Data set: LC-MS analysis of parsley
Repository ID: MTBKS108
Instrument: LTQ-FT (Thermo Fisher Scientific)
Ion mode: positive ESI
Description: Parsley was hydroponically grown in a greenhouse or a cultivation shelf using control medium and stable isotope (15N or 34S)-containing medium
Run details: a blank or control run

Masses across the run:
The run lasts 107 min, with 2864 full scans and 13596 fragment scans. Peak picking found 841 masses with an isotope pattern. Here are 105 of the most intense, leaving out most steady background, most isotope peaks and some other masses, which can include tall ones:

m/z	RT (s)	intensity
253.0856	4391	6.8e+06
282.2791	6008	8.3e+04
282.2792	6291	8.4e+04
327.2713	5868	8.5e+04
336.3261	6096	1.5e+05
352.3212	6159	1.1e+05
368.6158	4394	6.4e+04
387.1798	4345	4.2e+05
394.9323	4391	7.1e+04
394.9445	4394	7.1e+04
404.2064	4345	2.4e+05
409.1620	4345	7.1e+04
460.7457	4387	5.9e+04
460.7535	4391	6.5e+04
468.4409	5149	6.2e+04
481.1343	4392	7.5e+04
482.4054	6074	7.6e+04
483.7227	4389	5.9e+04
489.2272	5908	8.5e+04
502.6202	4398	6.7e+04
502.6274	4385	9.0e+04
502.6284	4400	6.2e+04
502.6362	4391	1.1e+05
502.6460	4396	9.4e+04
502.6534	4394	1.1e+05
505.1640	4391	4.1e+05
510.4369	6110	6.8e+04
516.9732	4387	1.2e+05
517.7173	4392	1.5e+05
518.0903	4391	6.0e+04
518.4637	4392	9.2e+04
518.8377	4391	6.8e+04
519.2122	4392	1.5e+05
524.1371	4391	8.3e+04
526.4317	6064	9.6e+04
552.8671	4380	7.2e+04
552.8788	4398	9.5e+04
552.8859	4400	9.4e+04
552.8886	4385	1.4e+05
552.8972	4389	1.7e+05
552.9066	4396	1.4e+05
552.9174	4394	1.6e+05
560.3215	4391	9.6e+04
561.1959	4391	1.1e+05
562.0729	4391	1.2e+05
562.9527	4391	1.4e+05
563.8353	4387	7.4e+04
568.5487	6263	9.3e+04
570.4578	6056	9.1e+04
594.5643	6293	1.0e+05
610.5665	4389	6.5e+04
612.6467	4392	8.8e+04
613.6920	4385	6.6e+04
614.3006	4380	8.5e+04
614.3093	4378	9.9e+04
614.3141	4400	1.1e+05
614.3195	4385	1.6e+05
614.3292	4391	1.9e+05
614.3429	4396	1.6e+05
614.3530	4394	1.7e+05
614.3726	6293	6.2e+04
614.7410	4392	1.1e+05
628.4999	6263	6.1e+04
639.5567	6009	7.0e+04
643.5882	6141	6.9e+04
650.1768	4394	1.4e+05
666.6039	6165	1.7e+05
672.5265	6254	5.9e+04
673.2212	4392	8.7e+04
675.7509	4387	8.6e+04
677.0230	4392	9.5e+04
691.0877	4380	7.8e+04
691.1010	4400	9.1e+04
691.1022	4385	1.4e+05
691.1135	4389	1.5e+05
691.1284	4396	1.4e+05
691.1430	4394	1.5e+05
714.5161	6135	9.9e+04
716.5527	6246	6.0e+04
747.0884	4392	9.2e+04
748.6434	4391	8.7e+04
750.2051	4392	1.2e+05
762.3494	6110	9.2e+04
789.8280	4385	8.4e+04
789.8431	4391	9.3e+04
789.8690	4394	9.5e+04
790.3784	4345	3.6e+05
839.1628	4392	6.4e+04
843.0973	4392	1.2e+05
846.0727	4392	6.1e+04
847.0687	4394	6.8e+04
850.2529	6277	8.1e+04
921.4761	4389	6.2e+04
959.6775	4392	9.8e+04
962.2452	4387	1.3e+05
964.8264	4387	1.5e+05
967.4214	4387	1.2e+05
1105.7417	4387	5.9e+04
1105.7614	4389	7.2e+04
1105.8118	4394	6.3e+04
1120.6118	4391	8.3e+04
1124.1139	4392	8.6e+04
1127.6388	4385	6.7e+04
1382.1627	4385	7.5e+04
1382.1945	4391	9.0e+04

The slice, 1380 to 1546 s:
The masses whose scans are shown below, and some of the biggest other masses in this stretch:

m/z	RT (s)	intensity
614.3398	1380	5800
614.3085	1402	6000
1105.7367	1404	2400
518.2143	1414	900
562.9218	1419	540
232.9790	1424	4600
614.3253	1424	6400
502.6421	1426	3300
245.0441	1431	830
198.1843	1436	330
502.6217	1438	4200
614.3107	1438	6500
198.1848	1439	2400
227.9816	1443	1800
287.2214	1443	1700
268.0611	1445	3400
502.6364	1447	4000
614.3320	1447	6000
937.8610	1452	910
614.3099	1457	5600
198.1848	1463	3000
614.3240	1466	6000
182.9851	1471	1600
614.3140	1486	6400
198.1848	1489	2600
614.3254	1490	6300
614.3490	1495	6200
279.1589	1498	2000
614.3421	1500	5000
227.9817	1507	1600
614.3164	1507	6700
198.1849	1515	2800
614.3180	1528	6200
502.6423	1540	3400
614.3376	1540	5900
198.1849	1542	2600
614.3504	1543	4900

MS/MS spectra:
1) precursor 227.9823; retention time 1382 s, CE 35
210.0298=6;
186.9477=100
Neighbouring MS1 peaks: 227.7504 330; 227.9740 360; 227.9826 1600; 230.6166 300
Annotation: Likely inorganic or metal-containing ion. Confidence 0.65.

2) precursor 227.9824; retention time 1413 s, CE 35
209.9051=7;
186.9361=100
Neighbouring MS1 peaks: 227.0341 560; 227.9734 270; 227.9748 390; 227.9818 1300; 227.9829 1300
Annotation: Likely inorganic or metal-containing ion. Confidence 0.65. The spectrum may be mixed.

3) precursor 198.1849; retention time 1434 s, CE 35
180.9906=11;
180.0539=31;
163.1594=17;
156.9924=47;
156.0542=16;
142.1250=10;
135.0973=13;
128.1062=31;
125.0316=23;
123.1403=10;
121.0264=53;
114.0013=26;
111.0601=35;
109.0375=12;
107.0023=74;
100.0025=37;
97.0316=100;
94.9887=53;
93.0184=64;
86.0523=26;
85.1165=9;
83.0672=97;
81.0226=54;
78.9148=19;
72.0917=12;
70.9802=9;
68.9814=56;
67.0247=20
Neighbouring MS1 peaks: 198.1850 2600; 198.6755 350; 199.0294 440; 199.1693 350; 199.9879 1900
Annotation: No annotation.

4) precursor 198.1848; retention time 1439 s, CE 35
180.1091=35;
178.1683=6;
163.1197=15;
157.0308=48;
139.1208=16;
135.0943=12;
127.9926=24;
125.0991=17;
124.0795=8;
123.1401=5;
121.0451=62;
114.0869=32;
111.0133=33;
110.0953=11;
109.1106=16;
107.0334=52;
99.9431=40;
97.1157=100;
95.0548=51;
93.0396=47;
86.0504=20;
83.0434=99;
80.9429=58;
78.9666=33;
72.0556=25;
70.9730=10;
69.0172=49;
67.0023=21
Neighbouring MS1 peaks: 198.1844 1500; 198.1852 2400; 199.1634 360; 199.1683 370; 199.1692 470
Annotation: Best ion formula, uncertain: C12H24NO+. Some main peaks are unassigned, so the spectrum may be mixed.

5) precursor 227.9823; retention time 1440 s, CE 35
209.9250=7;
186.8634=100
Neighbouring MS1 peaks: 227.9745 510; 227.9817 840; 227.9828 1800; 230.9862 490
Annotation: Likely inorganic or metal-containing ion. Confidence 0.65.

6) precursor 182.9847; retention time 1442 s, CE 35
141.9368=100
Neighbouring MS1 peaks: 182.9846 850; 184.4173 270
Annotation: Likely inorganic or metal-containing ion. Confidence 0.65.

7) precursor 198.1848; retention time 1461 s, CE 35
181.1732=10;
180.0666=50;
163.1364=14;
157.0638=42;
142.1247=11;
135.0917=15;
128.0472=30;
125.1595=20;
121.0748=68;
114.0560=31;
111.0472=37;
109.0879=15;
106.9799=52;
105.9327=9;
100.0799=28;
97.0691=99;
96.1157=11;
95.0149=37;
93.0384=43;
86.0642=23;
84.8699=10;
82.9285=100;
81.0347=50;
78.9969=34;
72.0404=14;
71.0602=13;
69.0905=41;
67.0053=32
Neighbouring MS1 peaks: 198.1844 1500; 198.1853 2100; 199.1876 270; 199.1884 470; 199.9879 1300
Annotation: Best ion formula, uncertain: C12H24NO+. Some main peaks are unassigned, so the spectrum may be mixed.

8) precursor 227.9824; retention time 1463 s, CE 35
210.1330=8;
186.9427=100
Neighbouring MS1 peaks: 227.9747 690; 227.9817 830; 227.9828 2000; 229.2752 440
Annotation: Likely inorganic or metal-containing ion. Confidence 0.65.

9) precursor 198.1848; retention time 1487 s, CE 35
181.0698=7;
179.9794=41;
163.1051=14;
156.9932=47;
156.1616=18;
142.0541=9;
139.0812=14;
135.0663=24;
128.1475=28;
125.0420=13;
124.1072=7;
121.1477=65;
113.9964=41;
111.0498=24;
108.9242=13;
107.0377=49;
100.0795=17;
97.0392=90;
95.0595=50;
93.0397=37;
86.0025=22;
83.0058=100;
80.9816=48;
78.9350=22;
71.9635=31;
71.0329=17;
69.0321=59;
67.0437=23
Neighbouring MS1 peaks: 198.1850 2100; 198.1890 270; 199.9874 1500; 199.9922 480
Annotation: Best ion formula, uncertain: C12H24NO+. Some main peaks are unassigned, so the spectrum may be mixed.

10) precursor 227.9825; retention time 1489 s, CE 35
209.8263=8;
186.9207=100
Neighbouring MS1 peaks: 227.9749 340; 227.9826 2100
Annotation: Likely inorganic or metal-containing ion. Confidence 0.65.

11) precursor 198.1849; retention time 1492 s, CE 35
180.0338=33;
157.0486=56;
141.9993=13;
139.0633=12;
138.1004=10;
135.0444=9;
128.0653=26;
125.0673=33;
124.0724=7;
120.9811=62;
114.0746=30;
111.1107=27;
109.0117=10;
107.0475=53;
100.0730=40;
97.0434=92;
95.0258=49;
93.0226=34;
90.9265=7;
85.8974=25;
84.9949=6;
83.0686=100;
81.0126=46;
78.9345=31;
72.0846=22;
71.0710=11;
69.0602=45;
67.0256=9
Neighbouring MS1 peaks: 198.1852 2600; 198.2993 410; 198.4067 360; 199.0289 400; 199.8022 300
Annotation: Best ion formula, uncertain: C12H24NO+. Some main peaks are unassigned, so the spectrum may be mixed.

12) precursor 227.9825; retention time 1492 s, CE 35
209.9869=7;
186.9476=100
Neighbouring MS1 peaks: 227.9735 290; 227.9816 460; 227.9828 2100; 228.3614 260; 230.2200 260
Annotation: Likely inorganic or metal-containing ion. Confidence 0.65.

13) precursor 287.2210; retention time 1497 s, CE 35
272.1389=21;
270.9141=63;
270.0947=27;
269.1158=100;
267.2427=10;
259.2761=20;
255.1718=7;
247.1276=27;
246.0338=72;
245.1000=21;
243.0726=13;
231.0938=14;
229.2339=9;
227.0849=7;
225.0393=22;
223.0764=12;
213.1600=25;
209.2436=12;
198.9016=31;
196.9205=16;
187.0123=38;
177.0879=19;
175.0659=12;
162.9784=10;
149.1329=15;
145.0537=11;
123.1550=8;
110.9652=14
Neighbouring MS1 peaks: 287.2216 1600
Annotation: Best ion formula, uncertain: C16H31O4+. This scan alone may not settle the call. Some main peaks are unassigned, so the spectrum may be mixed.

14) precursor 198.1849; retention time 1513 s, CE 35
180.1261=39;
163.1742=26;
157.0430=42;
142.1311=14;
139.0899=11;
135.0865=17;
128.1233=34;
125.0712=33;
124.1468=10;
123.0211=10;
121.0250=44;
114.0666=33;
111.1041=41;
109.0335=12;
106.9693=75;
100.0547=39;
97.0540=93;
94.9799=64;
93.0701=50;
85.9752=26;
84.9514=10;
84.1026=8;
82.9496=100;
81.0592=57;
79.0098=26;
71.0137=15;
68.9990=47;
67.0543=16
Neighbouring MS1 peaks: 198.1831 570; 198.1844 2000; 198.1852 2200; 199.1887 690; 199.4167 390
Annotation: Best ion formula, uncertain: C12H24NO+. Some main peaks are unassigned, so the spectrum may be mixed. The spectrum may be mixed.

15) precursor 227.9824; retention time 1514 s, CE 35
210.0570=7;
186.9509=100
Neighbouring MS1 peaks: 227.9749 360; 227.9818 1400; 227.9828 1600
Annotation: Likely inorganic or metal-containing ion. Confidence 0.65. The spectrum may be mixed.

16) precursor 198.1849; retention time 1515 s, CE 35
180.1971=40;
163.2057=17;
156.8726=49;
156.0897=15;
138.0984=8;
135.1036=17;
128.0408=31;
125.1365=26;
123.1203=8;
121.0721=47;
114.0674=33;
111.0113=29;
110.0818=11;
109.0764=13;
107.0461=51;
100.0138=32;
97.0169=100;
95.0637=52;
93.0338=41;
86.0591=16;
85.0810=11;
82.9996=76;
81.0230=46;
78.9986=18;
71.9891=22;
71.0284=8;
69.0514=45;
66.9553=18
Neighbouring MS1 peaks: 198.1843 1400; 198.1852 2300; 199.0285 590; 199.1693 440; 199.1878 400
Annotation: Not annotated.

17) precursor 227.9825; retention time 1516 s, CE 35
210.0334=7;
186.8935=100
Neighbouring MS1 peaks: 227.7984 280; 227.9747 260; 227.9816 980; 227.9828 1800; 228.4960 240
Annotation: Likely inorganic or metal-containing ion. Confidence 0.65. The spectrum may be mixed.

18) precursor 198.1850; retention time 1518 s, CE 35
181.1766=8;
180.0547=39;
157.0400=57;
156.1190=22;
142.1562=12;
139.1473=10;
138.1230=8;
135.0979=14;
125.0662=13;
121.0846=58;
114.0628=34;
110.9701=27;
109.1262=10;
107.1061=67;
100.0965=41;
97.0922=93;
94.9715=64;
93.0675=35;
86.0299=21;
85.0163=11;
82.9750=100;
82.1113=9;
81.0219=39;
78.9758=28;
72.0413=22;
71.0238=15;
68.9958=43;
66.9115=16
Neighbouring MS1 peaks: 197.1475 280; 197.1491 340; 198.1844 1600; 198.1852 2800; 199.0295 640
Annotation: Best ion formula, uncertain: C12H24NO+. Some main peaks are unassigned, so the spectrum may be mixed.

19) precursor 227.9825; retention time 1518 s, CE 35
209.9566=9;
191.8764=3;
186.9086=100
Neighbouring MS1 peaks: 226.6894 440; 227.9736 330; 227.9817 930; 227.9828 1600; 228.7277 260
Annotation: Likely inorganic or metal-containing ion. Confidence 0.65.

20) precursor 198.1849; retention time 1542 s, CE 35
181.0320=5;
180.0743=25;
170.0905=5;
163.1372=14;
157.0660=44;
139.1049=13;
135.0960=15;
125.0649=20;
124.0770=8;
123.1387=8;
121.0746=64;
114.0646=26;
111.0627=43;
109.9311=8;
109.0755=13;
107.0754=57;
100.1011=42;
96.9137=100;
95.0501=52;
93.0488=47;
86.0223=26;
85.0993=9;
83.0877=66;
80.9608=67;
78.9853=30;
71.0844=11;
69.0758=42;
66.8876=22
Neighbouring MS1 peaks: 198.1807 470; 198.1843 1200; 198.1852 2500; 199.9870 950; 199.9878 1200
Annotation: Best ion formula, uncertain: C12H24NO+. Some main peaks are unassigned, so the spectrum may be mixed.

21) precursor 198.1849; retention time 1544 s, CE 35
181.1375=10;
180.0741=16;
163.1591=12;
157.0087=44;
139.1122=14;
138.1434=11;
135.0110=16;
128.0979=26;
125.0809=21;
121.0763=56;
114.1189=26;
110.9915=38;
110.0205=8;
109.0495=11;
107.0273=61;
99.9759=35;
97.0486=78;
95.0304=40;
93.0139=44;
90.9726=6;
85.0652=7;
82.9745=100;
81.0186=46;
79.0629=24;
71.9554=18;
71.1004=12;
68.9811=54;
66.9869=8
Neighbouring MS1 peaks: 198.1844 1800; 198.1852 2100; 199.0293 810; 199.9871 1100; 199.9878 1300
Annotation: Best ion formula, uncertain: C12H24NO+. Some main peaks are unassigned, so the spectrum may be mixed.

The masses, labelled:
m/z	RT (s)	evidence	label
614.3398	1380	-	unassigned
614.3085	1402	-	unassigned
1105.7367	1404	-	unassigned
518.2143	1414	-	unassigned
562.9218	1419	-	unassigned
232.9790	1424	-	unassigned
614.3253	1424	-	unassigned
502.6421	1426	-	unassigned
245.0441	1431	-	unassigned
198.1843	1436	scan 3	unassigned
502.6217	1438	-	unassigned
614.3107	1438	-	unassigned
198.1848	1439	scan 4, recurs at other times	tentatively C12H24NO+ (the spectrum may be mixed) (perhaps background, or a peak's tail)
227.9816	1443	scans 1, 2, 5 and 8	probably an inorganic or metal-containing ion
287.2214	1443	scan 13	tentatively C16H31O4+ (the spectrum may be mixed)
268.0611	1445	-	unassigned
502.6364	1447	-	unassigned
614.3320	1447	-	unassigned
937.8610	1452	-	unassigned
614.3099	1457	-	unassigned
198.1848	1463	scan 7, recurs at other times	tentatively C12H24NO+ (the spectrum may be mixed) (perhaps background, or a peak's tail)
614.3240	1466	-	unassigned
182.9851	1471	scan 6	probably an inorganic or metal-containing ion
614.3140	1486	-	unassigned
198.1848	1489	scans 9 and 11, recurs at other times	tentatively C12H24NO+ (the spectrum may be mixed) (perhaps background, or a peak's tail)
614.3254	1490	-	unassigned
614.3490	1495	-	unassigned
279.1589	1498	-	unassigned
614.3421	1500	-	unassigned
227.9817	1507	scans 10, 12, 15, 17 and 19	probably an inorganic or metal-containing ion
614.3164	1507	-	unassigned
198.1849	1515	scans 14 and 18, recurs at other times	tentatively C12H24NO+ (the spectrum may be mixed) (perhaps background, or a peak's tail)
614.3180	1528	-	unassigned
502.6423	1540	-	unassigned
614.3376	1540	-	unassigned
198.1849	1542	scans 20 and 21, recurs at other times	tentatively C12H24NO+ (the spectrum may be mixed) (perhaps background, or a peak's tail)
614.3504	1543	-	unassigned